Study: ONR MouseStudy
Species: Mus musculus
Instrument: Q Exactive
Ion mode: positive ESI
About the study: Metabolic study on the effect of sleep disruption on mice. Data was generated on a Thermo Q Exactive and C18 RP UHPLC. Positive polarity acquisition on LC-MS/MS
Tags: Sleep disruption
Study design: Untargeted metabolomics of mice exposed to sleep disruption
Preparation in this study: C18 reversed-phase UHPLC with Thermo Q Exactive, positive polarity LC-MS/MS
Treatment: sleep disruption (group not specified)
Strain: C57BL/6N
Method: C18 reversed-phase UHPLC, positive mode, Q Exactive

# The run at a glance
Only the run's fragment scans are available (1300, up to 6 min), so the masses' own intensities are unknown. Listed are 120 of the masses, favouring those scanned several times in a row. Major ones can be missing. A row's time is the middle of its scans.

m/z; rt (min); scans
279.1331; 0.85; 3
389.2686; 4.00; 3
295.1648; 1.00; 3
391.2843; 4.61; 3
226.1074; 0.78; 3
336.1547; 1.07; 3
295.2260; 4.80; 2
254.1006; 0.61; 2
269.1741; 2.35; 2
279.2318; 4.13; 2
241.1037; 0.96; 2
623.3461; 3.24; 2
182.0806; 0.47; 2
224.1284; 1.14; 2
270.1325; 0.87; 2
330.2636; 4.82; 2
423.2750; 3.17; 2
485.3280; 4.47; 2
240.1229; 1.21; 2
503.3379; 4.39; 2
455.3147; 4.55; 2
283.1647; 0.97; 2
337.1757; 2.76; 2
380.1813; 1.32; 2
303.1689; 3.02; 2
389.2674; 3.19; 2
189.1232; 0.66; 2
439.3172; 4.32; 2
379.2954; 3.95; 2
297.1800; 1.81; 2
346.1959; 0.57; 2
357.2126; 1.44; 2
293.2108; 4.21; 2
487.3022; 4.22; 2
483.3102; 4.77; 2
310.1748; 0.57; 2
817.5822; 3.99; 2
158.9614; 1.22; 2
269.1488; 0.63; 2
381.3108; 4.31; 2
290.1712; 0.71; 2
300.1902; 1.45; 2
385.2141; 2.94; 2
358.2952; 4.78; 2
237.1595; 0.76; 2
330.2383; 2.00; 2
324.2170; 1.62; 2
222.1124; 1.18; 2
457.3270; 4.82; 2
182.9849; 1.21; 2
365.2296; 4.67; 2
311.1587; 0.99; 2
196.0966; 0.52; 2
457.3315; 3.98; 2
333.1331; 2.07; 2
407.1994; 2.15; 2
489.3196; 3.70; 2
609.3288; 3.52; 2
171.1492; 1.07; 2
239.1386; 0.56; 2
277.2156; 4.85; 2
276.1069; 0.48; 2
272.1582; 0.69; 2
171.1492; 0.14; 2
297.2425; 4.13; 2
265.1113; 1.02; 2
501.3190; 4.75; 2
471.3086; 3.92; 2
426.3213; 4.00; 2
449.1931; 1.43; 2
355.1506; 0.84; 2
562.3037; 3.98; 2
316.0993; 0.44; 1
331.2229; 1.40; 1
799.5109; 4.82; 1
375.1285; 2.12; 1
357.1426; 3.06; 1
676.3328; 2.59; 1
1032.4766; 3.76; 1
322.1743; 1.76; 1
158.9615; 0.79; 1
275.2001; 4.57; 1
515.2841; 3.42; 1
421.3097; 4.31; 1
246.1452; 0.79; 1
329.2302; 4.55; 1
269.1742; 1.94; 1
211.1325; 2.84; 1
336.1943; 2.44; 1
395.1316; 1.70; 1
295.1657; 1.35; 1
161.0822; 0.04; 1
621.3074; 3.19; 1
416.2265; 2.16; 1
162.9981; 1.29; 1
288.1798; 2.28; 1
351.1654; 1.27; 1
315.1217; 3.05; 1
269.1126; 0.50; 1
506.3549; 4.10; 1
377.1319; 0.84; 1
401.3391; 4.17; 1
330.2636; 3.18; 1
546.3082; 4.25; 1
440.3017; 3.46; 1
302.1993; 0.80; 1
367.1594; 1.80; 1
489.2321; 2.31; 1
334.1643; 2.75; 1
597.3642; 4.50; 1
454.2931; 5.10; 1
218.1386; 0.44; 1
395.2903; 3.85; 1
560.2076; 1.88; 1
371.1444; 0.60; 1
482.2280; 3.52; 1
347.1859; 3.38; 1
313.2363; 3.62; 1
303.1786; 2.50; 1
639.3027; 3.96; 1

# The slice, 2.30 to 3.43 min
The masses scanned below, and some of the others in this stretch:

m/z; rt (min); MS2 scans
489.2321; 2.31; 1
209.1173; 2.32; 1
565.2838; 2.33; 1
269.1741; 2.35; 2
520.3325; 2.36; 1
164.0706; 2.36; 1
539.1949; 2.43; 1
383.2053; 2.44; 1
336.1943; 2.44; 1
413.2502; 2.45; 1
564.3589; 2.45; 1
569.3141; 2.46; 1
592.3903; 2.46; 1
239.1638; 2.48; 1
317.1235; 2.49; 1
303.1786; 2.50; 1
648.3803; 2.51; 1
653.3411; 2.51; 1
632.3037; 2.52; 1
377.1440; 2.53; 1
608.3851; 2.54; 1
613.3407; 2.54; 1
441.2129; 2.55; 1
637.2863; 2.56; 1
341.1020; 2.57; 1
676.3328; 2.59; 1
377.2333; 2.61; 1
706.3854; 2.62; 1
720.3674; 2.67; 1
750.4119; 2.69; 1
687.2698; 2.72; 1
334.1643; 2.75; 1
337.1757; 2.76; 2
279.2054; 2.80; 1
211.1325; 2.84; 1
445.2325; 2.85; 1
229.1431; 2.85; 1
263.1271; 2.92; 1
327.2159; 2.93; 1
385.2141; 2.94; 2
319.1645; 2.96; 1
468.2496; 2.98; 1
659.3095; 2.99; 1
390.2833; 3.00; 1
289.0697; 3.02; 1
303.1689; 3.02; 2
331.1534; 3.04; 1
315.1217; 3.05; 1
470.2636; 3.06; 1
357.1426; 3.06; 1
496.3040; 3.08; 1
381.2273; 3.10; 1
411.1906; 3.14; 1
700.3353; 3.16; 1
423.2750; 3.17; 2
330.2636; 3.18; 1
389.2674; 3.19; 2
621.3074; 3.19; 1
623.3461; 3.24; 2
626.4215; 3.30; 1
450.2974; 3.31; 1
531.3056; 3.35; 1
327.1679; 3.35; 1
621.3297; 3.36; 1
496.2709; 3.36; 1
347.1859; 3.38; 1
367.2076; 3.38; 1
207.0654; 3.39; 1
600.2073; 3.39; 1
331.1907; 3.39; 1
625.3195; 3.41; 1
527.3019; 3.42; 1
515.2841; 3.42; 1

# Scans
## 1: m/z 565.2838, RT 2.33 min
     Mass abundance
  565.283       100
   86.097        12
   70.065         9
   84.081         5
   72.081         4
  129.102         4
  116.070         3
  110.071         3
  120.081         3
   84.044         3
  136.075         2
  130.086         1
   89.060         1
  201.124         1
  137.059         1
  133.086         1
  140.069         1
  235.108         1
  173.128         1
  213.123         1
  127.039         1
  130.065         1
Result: Fragments with one fitting formula: 130.065 C9H8N+, 120.081 C8H10N+, 116.070 C5H10NO2+, 89.060 C4H9O2+, 86.097 C5H12N+, 84.081 C5H10N+, 84.044 C4H6NO+, 72.081 C4H10N+, 70.065 C4H8N+. Possible markers: 120.081 (phenylalanine immonium), 86.097 (leucine or isoleucine immonium), 84.081 (lysine or pipecolate immonium).

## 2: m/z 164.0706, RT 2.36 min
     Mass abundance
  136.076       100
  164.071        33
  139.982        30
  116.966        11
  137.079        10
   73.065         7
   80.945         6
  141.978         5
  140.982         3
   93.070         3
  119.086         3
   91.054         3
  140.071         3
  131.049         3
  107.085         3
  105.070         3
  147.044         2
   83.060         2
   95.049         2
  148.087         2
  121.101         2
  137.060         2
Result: The ion is C9H10NO2+. A better scan would help confirm this. Confidence 0.98.
Annotated peaks: 164.071 precursor; 136.076 C8H10NO+ (CO lost)
Ranked candidates for C9H11NO3 [M+H-H2O]+: Tyrosine, NC(Cc1ccc(O)cc1)C(=O)O: 0.13; something else: 0.87

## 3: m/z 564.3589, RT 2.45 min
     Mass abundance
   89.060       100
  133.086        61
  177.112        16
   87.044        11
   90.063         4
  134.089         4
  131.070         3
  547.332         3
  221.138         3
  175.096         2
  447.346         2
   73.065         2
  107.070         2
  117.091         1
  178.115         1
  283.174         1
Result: Putatively dodecaethylene glycol (C24H50O13, [M+NH4]+): OCCOCCOCCOCCOCCOCCOCCOCCOCCOCCOCCOCCO. Belongs to Organic oxygen compounds / Organooxygen compounds.
Annotated peaks: 547.332 C24H51O13+ (NH3 lost); 221.138 C10H21O5+ (*CCOCCOCCOCCOCCO); 177.112 C8H17O4+ (*CCOCCOCCOCCO); 175.096 C8H15O4+; 133.086 C6H13O3+ (*CCOCCOCCO); 131.070 C6H11O3+; 117.091 C6H13O2+; 89.060 C4H9O2+ (*CCOCCO); 87.044 C4H7O2+; 73.065 C4H9O+

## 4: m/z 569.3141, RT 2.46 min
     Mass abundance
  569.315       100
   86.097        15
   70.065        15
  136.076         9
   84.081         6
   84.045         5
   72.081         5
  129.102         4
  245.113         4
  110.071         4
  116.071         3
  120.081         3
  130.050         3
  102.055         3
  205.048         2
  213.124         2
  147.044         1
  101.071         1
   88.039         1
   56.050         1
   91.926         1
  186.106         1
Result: Appears at about the same time as scan 3, and together they fit one molecule, C24H50O13, as [M+NH4]+ there and [M+Na]+ here. Without that clue: Fragments with one fitting formula: 130.050 C5H8NO3+, 120.081 C8H10N+, 116.071 C5H10NO2+, 102.055 C4H8NO2+, 101.071 C4H9N2O+, 88.039 C3H6NO2+, 86.097 C5H12N+, 84.081 C5H10N+, 84.045 C4H6NO+, 72.081 C4H10N+, 70.065 C4H8N+, 56.050 C3H6N+. Possible markers: 120.081 (phenylalanine immonium), 86.097 (leucine or isoleucine immonium), 84.081 (lysine or pipecolate immonium).

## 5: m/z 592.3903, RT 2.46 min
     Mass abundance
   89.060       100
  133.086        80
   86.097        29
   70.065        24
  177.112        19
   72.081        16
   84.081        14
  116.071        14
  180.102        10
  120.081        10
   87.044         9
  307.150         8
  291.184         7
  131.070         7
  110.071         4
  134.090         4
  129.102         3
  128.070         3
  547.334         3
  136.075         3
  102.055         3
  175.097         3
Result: Ion formula probably C26H58NO13+. Confidence 0.90.
Annotated peaks: 180.102 C10H14NO2+; 177.112 C8H17O4+; 133.086 C6H13O3+; 131.070 C6H11O3+; 89.060 C4H9O2+; 87.044 C4H7O2+

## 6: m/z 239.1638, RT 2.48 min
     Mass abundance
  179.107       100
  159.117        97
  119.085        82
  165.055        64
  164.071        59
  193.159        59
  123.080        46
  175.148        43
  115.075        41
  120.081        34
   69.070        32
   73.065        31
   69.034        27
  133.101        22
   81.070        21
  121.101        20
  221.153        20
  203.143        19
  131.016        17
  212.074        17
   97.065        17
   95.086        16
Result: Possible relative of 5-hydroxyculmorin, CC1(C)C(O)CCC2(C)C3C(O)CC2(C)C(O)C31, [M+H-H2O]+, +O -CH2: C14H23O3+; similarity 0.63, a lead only. Candidate ion formulas, none certain: C14H23O3+ 0.87. Assuming C14H23O3+: assigned ions: 221.153 C14H21O2+, 203.143 C14H19O+, 193.159 C13H21O+, 179.107 C11H15O2+, 175.148 C13H19+, 159.117 C12H15+, 133.101 C10H13+, 123.080 C8H11O+, 121.101 C9H13+, 119.085 C9H11+, 115.075 C6H11O2+, 97.065 C6H9O+, 95.086 C7H11+, 81.070 C6H9+, 73.065 C4H9O+, 69.070 C5H9+, 69.034 C4H5O+. Mass differences fit H2O to 221.153, 2 H2O to 203.143, CH2O2 to 193.159, CH2O2 + H2O to 175.148.

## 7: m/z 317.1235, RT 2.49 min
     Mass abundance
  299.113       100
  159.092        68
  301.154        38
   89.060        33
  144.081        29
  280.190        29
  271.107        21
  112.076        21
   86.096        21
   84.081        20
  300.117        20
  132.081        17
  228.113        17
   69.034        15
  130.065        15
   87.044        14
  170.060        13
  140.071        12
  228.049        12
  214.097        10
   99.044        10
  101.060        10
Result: Ion C15H17N4O4+, likely [M+H]+ of C15H16N4O4; structure open. A better scan would help confirm this. Confidence 0.75.
Annotated peaks: 299.113 C15H15N4O3+ (H2O lost); 228.113 C13H14N3O+ (C2H3NO3 lost); 214.097 C12H12N3O+ (C3H5NO3 lost); 170.060 C11H8NO+ (C4H9N3O3 lost); 159.092 C10H11N2+ (C5H6N2O4 lost); 144.081 C10H10N+ (C5H7N3O4 lost); 140.071 C7H10NO2+ (C8H7N3O2 lost); 132.081 C9H10N+ (C6H7N3O4 lost); 130.065 C9H8N+ (C6H9N3O4 lost); 112.076 C6H10NO+; 101.060 C5H9O2+; 99.044 C5H7O2+; 87.044 C4H7O2+; 86.096 C5H12N+; 84.081 C5H10N+; 69.034 C4H5O+

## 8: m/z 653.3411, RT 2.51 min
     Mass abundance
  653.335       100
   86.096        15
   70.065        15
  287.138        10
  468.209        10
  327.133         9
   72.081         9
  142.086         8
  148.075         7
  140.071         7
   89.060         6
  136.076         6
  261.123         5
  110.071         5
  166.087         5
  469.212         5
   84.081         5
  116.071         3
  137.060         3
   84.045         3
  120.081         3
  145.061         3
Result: Fragments with one fitting formula: 120.081 C8H10N+, 116.071 C5H10NO2+, 89.060 C4H9O2+, 86.096 C5H12N+, 84.081 C5H10N+, 84.045 C4H6NO+, 72.081 C4H10N+, 70.065 C4H8N+. Possible markers: 120.081 (phenylalanine immonium), 89.060 (polyethylene glycol unit), 86.096 (leucine or isoleucine immonium).

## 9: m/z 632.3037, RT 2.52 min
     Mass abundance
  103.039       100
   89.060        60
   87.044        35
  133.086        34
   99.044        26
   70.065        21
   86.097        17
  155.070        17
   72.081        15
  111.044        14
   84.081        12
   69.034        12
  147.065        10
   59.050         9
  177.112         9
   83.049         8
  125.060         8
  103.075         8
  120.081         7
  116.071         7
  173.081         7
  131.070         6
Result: Candidate ion formulas, none certain: C26H51NO14P+ 0.12. Fragments with one fitting formula: 120.081 C8H10N+, 116.071 C5H10NO2+, 103.039 C4H7O3+, 89.060 C4H9O2+, 87.044 C4H7O2+, 86.097 C5H12N+, 84.081 C5H10N+, 72.081 C4H10N+, 70.065 C4H8N+, 69.034 C4H5O+, 59.050 C3H7O+. Possible markers: 89.060 (polyethylene glycol unit), 86.097 (leucine or isoleucine immonium), 70.065 (proline immonium).

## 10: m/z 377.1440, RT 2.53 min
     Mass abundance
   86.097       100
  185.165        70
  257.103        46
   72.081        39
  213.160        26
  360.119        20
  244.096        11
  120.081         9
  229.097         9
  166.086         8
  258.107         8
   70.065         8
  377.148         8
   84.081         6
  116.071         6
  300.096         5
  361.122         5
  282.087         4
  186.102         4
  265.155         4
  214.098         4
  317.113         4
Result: [M+H]+ of C17H20N4O6, probably Riboflavin, Cc1cc2nc3c(=O)[nH]c(=O)nc-3n(CC(O)C(O)C(O)CO)c2cc1C. Confidence 0.71. Class: Pteridines and derivatives.
Annotated peaks: 377.148 precursor; 360.119 C17H18N3O6+ (NH3 lost); 300.096 C15H14N3O4+ (C2H7NO2 lost); 282.087 C15H12N3O3+; 244.096 C14H14NO3+ (C3H7N3O3 lost); 229.097 C13H13N2O2+ (C4H8N2O4 lost); 186.102 C11H12N3+ (C6H9NO6 lost); 166.086 C9H12NO2+; 120.081 C8H10N+; 116.071 C5H10NO2+; 86.097 C5H12N+; 84.081 C5H10N+; 72.081 C4H10N+; 70.065 C4H8N+
Ranked candidates for C17H20N4O6 [M+H]+: Riboflavin, Cc1cc2nc3c(=O)[nH]c(=O)nc-3n(CC(O)C(O)C(O)CO)c2cc1C: 0.71; Cc1cc(CC(O)C(O)C(O)CO)c2nc3[nH]c(=O)[nH]c(=O)c3nc2c1C: 0.04; something else: 0.25

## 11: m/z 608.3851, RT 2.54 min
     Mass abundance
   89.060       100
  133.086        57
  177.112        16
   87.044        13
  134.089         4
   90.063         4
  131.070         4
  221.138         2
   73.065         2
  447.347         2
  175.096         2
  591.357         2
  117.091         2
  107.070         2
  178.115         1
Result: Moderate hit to HO-PEG13-OH, C(O)COCCOCCOCCOCCOCCOCCOCCOCCOCCOCCOCCOCCO; C26H54O14 as [M+NH4]+. The formula is firmer than the structure.
Annotated peaks: 221.138 C10H21O5+; 177.112 C8H17O4+; 133.086 C6H13O3+; 117.091 C6H13O2+; 89.060 C4H9O2+; 87.044 C4H7O2+; 73.065 C4H9O+

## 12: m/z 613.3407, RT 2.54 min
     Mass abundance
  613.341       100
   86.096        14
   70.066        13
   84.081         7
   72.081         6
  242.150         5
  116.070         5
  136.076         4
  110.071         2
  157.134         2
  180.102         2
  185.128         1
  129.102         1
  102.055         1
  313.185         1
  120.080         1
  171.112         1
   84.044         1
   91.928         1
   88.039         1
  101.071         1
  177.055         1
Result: Comes out with scan 11, and the two masses fit one molecule, C26H54O14, as [M+NH4]+ there and [M+Na]+ here. Going by this scan only: Fragments with one fitting formula: 157.134 C8H17N2O+, 136.076 C8H10NO+, 120.080 C8H10N+, 116.070 C5H10NO2+, 102.055 C4H8NO2+, 101.071 C4H9N2O+, 88.039 C3H6NO2+, 86.096 C5H12N+, 84.081 C5H10N+, 84.044 C4H6NO+, 72.081 C4H10N+, 70.066 C4H8N+. Possible markers: 136.076 (tyrosine immonium), 86.096 (leucine or isoleucine immonium), 84.081 (lysine or pipecolate immonium).

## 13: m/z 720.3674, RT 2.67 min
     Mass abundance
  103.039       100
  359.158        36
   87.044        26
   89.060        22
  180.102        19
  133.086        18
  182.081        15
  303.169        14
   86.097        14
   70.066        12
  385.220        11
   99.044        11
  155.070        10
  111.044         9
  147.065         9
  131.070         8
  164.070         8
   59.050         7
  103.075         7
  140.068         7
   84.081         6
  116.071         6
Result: Fragments with one fitting formula: 155.070 C8H11O3+, 116.071 C5H10NO2+, 103.039 C4H7O3+, 89.060 C4H9O2+, 87.044 C4H7O2+, 86.097 C5H12N+, 84.081 C5H10N+, 70.066 C4H8N+, 59.050 C3H7O+. Possible markers: 89.060 (polyethylene glycol unit).

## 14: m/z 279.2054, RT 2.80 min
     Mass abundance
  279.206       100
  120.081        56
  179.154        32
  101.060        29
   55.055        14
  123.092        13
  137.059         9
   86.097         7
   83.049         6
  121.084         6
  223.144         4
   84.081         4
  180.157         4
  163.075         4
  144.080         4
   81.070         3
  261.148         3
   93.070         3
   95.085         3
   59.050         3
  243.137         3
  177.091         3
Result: Ion formula probably C16H27N2O2+. Confidence 0.84.
Annotated peaks: 279.206 precursor; 223.144 C12H19N2O2+ (C4H8 lost); 179.154 C11H19N2+ (C5H8O2 lost); 177.091 C11H13O2+ (C5H14N2 lost); 163.075 C10H11O2+ (C6H16N2 lost); 144.080 C10H10N+; 137.059 C8H9O2+ (C8H18N2 lost); 123.092 C7H11N2+ (C9H16O2 lost); 120.081 C8H10N+ (C8H17NO2 lost); 101.060 C5H9O2+ (C11H18N2 lost); 95.085 C7H11+ (C9H16N2O2 lost); 93.070 C7H9+ (C9H18N2O2 lost); 86.097 C5H12N+ (C11H15NO2 lost); 84.081 C5H10N+ (C11H17NO2 lost); 83.049 C5H7O+ (C11H20N2O lost); 81.070 C6H9+ (C10H18N2O2 lost); 59.050 C3H7O+; 55.055 C4H7+

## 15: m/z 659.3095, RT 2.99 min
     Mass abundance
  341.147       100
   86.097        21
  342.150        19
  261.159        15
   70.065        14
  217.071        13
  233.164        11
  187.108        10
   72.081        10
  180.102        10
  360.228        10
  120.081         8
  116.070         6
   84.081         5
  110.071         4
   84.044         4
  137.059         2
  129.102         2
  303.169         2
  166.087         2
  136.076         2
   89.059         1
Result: Ion C34H44N4NaO8+, likely [2M+Na]+ of C17H22N2O4; structure open. This ion alone may not settle the call. Confidence 0.72.
Annotated peaks: 261.159 C15H21N2O2+; 233.164 C14H21N2O+; 187.108 C8H15N2O3+; 180.102 C10H14NO2+; 120.081 C8H10N+; 116.070 C5H10NO2+; 110.071 C5H8N3+; 86.097 C5H12N+; 84.081 C5H10N+; 84.044 C4H6NO+; 72.081 C4H10N+; 70.065 C4H8N+

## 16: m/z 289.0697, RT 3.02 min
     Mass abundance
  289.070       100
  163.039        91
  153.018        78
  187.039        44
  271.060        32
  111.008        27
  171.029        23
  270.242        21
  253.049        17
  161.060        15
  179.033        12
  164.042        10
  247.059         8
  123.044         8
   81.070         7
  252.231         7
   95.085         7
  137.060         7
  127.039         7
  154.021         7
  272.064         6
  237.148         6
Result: [M+H]+ of C15H12O6; a weak lead is 2',3,4,4',6'-pentahydroxychalcone, O=C(C=Cc1ccc(O)c(O)c1)c1c(O)cc(O)cc1O or something close to it. Confidence 0.68.
Annotated peaks: 289.070 precursor; 271.060 C15H11O5+ (H2O lost); 253.049 C15H9O4+ (2 H2O lost); 247.059 C13H11O5+ (C2H2O lost); 187.039 C11H7O3+ (C4H6O3 lost); 179.033 C9H7O4+ (C6H6O2 lost); 171.029 C7H7O5+ (C8H6O lost); 163.039 C9H7O3+ (C6H6O3 lost); 161.060 C10H9O2+ (C5H4O4 lost); 153.018 C7H5O4+ (C8H8O2 lost); 137.060 C8H9O2+ (C7H4O4 lost); 127.039 C6H7O3+ (C9H6O3 lost); 123.044 C7H7O2+ (C8H6O4 lost); 111.008 C5H3O3+ (C10H10O3 lost)
Ranked candidates for C15H12O6 [M+H]+: 2',3,4,4',6'-pentahydroxychalcone, O=C(C=Cc1ccc(O)c(O)c1)c1c(O)cc(O)cc1O: 0.18; Eriodictyol, O=C1CC(c2ccc(O)c(O)c2)Oc2cc(O)cc(O)c21: 0.07; O=C(C=Cc1ccc(O)cc1O)c1c(O)cc(O)cc1O: 0.03; something else: 0.72

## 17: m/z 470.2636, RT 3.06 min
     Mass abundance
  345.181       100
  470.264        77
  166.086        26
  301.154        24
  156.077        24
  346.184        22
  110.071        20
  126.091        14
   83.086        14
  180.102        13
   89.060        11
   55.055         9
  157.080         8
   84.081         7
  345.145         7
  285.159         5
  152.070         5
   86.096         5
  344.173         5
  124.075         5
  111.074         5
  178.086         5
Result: Candidate ion formulas, none certain: C26H36N3O5+ 0.17. Fragments with one fitting formula: 89.060 C4H9O2+, 84.081 C5H10N+, 83.086 C6H11+, 55.055 C4H7+.

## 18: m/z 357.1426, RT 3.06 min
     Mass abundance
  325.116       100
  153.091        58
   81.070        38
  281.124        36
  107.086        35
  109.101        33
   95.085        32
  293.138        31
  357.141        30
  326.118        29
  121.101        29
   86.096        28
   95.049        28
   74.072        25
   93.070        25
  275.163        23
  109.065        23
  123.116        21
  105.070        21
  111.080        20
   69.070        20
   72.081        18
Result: Ion C17H22N2NaO5+, likely [M+Na]+ of C17H22N2O5; structure open. This ion alone may not settle the call. Confidence 0.76.
Annotated peaks: 357.141 precursor; 325.116 C16H18N2NaO4+ (CH4O lost); 153.091 C9H13O2+; 123.116 C9H15+; 121.101 C9H13+; 111.080 C7H11O+; 109.101 C8H13+; 109.065 C7H9O+; 107.086 C8H11+; 105.070 C8H9+; 95.085 C7H11+; 95.049 C6H7O+; 93.070 C7H9+; 86.096 C5H12N+; 81.070 C6H9+; 72.081 C4H10N+; 69.070 C5H9+

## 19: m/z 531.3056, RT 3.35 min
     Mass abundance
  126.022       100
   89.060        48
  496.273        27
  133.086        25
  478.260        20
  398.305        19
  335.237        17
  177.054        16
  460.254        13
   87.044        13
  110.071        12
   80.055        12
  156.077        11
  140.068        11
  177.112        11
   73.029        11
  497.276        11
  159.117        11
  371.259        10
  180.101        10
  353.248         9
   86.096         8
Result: Ion C26H47N2O7S+, likely [M+NH4]+ of C26H43NO7S; structure open. Confidence 0.89. Class: Steroids and steroid derivatives.
Annotated peaks: 496.273 C26H42NO6S+ (H2O + NH3 lost); 478.260 C26H40NO5S+ (2 H2O + NH3 lost); 460.254 C26H38NO4S+; 371.259 C24H35O3+; 180.101 C10H14NO2+; 177.054 C10H9O3+; 159.117 C12H15+; 126.022 C2H8NO3S+; 87.044 C4H7O2+; 86.096 C5H12N+; 73.029 C3H5O2+
Ranked candidates for C26H43NO7S [M+NH4]+: 7-oxo-taurodeoxycholate, CC(CCC(=O)NCCS(=O)(=O)O)C1CCC2C3C(=O)CC4CC(O)CCC4(C)C3CC(O)C12C: 0.09; CC(CCC(=O)NCCS(=O)(=O)O)C1CCC2C3C(=O)C(O)C4CC(O)CCC4(C)C3CCC12C (in silico): 0.05; something else: 0.86

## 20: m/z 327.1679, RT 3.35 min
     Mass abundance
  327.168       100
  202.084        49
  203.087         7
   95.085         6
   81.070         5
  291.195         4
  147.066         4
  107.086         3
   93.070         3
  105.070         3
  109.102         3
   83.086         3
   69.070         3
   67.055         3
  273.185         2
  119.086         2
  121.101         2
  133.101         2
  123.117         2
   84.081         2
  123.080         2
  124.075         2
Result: Fragments with one fitting formula: 109.102 C8H13+, 107.086 C8H11+, 105.070 C8H9+, 95.085 C7H11+, 93.070 C7H9+, 83.086 C6H11+, 81.070 C6H9+, 69.070 C5H9+, 67.055 C5H7+.

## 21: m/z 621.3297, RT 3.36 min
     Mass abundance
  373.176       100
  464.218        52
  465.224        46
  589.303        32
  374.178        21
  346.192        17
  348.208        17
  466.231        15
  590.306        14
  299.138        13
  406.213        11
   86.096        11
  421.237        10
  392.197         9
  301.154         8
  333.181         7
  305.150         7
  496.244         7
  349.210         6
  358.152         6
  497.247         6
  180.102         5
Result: Ion formula probably C34H45N4O7+. Confidence 0.74.
Annotated peaks: 589.303 C33H41N4O6+ (CH4O lost); 496.244 C27H34N3O6+ (C7H11NO lost); 466.231 C26H32N3O5+ (C8H13NO2 lost); 465.224 C26H31N3O5+•; 464.218 C26H30N3O5+ (C8H15NO2 lost); 421.237 C27H33O4+; 406.213 C24H28N3O3+; 392.197 C23H26N3O3+; 373.176 C20H25N2O5+; 348.208 C22H26N3O+; 346.192 C22H24N3O+; 333.181 C18H25N2O4+; 305.150 C16H21N2O4+; 301.154 C17H21N2O3+; 299.138 C17H19N2O3+; 180.102 C10H14NO2+; 86.096 C5H12N+

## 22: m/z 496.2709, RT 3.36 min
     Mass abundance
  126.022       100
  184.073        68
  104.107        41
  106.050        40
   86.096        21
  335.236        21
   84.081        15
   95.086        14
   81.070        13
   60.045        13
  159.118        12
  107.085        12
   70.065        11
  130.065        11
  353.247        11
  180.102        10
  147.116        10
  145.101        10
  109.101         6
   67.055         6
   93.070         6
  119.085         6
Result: Elutes with scan 19, and together they fit one molecule, C26H43NO7S, as [M+NH4]+ there and [M+H-H2O]+ here. Without that clue: Candidate ion formulas, none certain: C26H42NO6S+ 0.36. Fragments with one fitting formula: 159.118 C12H15+, 147.116 C11H15+, 145.101 C11H13+, 130.065 C9H8N+, 119.085 C9H11+, 109.101 C8H13+, 107.085 C8H11+, 106.050 C3H8NO3+, 104.107 C5H14NO+, 95.086 C7H11+, 93.070 C7H9+, 86.096 C5H12N+, 84.081 C5H10N+, 81.070 C6H9+, 70.065 C4H8N+, 67.055 C5H7+, 60.045 C2H6NO+. Possible markers: 104.107 (choline), 84.081 (lysine or pipecolate immonium).

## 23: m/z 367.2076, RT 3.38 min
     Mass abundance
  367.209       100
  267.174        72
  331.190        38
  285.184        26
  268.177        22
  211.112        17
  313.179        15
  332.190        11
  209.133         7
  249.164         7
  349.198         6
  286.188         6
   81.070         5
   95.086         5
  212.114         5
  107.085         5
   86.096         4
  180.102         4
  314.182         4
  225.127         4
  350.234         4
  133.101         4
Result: Ion formula probably C18H32NaO6+. A better scan would help confirm this.

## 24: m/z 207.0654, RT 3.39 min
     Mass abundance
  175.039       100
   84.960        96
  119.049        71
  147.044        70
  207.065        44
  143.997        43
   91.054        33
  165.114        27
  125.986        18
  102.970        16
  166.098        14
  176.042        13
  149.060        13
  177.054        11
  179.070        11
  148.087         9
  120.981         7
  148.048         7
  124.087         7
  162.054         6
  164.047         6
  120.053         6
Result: [M+H-H2O]+ of C11H12O5, probably Sinapic acid, COc1cc(C=CC(=O)O)cc(OC)c1O. Confidence 0.82. Class: Cinnamic acids and derivatives.
Annotated peaks: 207.065 precursor; 179.070 C10H11O3+ (CO lost); 177.054 C10H9O3+ feruloyl acylium; 175.039 C10H7O3+ (CH4O lost); 149.060 C9H9O2+ (C2H2O2 lost); 147.044 C9H7O2+ coumaroyl acylium; 119.049 C8H7O+ (C3H4O3 lost); 91.054 C7H7+ benzyl/tropylium
Ranked candidates for C11H12O5 [M+H-H2O]+: Sinapic acid, COc1cc(C=CC(=O)O)cc(OC)c1O: 0.82; something else: 0.18

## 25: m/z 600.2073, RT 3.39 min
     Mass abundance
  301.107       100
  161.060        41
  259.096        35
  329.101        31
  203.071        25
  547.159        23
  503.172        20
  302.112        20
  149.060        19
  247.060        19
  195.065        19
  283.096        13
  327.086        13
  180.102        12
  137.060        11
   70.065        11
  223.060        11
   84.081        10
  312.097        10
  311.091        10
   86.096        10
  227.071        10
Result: Ion C30H34NO12+, likely [M+NH4]+ of C30H30O12; structure open. Confidence 0.80.
Annotated peaks: 547.159 C30H27O10+ (2 H2O + NH3 lost); 503.172 C29H27O8+; 329.101 C18H17O6+; 327.086 C18H15O6+; 312.097 C18H16O5+•; 311.091 C18H15O5+; 301.107 C17H17O5+; 283.096 C17H15O4+; 259.096 C15H15O4+; 247.060 C13H11O5+; 227.071 C14H11O3+; 223.060 C11H11O5+; 203.071 C12H11O3+; 195.065 C10H11O4+; 180.102 C10H14NO2+; 161.060 C10H9O2+; 149.060 C9H9O2+; 137.060 C8H9O2+

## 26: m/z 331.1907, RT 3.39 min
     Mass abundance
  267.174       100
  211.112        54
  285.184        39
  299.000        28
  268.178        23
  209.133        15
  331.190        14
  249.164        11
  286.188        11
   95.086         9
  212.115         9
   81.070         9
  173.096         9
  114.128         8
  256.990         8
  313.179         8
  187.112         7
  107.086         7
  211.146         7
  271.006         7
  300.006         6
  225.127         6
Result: [M+H]+ of C20H26O4; a weak lead is 15-Hydroxy-7-oxodehydroabietic acid, CC(C)(O)c1ccc2c(c1)C(=O)CC1C(C)(C(=O)O)CCCC21C or something close to it. Confidence 0.65. Class: Prenol lipids.
Annotated peaks: 331.190 precursor; 313.179 C20H25O3+ (H2O lost); 285.184 C19H25O2+ (CH2O2 lost); 267.174 C19H23O+ (CH2O2 + H2O lost); 249.164 C19H21+; 225.127 C16H17O+ (C4H10O3 lost); 211.112 C15H15O+ (C5H12O3 lost); 209.133 C16H17+ (C4H10O4 lost); 187.112 C13H15O+ (C7H12O3 lost); 173.096 C12H13O+ (C8H14O3 lost); 107.086 C8H11+; 95.086 C7H11+; 81.070 C6H9+
Ranked candidates for C20H26O4 [M+H]+: 15-Hydroxy-7-oxodehydroabietic acid, CC(C)(O)c1ccc2c(c1)C(=O)CC1C(C)(C(=O)O)CCCC21C: 0.12; C=C(CO)c1ccc2c(c1)C(O)CC1C(C)(C(=O)O)CCCC21C: 0.12; something else: 0.76

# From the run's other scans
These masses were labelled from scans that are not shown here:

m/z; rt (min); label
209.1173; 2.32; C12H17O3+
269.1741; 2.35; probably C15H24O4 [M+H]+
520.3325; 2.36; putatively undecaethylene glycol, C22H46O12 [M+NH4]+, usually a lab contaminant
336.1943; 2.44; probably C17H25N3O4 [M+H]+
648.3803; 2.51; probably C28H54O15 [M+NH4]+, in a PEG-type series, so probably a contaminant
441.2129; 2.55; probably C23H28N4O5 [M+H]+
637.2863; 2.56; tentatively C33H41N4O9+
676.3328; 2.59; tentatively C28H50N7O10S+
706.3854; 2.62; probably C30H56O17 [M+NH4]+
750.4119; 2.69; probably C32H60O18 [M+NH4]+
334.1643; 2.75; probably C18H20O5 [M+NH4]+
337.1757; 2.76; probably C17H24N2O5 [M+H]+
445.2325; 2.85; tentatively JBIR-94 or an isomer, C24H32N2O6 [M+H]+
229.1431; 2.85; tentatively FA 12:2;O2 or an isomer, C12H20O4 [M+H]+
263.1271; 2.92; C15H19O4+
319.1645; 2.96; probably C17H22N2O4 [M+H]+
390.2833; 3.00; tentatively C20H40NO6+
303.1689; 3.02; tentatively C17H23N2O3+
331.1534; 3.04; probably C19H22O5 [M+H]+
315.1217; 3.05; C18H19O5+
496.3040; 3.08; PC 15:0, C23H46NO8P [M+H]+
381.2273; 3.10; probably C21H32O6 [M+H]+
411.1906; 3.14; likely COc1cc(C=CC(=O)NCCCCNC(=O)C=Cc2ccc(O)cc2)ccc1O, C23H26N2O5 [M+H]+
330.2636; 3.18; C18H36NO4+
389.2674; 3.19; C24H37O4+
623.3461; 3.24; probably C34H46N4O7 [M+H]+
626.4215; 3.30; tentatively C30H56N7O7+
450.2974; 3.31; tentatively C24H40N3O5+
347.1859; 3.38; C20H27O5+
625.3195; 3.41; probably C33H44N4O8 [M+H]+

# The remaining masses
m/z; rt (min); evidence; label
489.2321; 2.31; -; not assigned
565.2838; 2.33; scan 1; not assigned
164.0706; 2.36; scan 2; probably C9H10NO2+
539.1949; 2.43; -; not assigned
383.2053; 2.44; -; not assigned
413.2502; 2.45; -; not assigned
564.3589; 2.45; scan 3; putatively dodecaethylene glycol, C24H50O13 [M+NH4]+, usually a lab contaminant
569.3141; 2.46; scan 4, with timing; probably [M+Na]+ of the molecule that gives 564.3589 (putatively dodecaethylene glycol), usually a lab contaminant
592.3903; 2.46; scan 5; tentatively C26H58NO13+
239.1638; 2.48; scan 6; not assigned
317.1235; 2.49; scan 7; probably C15H16N4O4 [M+H]+
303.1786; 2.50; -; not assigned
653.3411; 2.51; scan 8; not assigned
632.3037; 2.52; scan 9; not assigned
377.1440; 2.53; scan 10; likely Riboflavin, C17H20N4O6 [M+H]+
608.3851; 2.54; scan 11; tentatively HO-PEG13-OH or an isomer, C26H54O14 [M+NH4]+, usually a lab contaminant
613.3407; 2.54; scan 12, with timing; probably [M+Na]+ of the molecule that gives 608.3851 (tentatively HO-PEG13-OH or an isomer), usually a lab contaminant
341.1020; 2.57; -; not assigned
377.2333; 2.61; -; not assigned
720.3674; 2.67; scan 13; not assigned
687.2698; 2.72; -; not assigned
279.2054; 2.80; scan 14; tentatively C16H27N2O2+
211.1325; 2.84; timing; probably [M+H-H2O]+ of the molecule that gives 229.1431 (tentatively FA 12:2;O2 or an isomer)
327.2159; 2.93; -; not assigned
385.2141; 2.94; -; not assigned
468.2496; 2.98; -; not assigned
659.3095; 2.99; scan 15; probably C17H22N2O4 [2M+Na]+
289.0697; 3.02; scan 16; tentatively 2',3,4,4',6'-pentahydroxychalcone or an isomer, C15H12O6 [M+H]+
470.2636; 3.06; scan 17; not assigned
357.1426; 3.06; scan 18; probably C17H22N2O5 [M+Na]+
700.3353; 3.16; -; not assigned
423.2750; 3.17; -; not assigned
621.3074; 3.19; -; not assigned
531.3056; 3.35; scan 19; probably C26H43NO7S [M+NH4]+
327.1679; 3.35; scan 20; not assigned
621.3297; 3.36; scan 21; tentatively C34H45N4O7+
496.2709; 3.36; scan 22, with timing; probably [M+H-H2O]+ of the molecule that gives 531.3056 (C26H43NO7S)
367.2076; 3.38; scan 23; tentatively C18H32NaO6+
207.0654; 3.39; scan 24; likely Sinapic acid, C11H12O5 [M+H-H2O]+
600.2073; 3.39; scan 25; probably C30H30O12 [M+NH4]+
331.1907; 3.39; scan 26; tentatively 15-Hydroxy-7-oxodehydroabietic acid or an isomer, C20H26O4 [M+H]+
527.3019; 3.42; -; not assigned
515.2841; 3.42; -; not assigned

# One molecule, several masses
- At 2.45 min, 2 masses probably come from one molecule, putatively dodecaethylene glycol (C24H50O13), usually a lab contaminant: 564.3589 [M+NH4]+ and 569.3141 [M+Na]+.
- At 2.54 min, 2 masses probably come from one molecule, tentatively HO-PEG13-OH or an isomer (C26H54O14), usually a lab contaminant: 608.3851 [M+NH4]+ and 613.3407 [M+Na]+.
- At 2.85 min, 2 masses probably come from one molecule, tentatively FA 12:2;O2 or an isomer (C12H20O4): 229.1431 [M+H]+ and 211.1325 [M+H-H2O]+.
- At 3.35 min, 2 masses probably come from one molecule, C26H43NO7S: 531.3056 [M+NH4]+ and 496.2709 [M+H-H2O]+.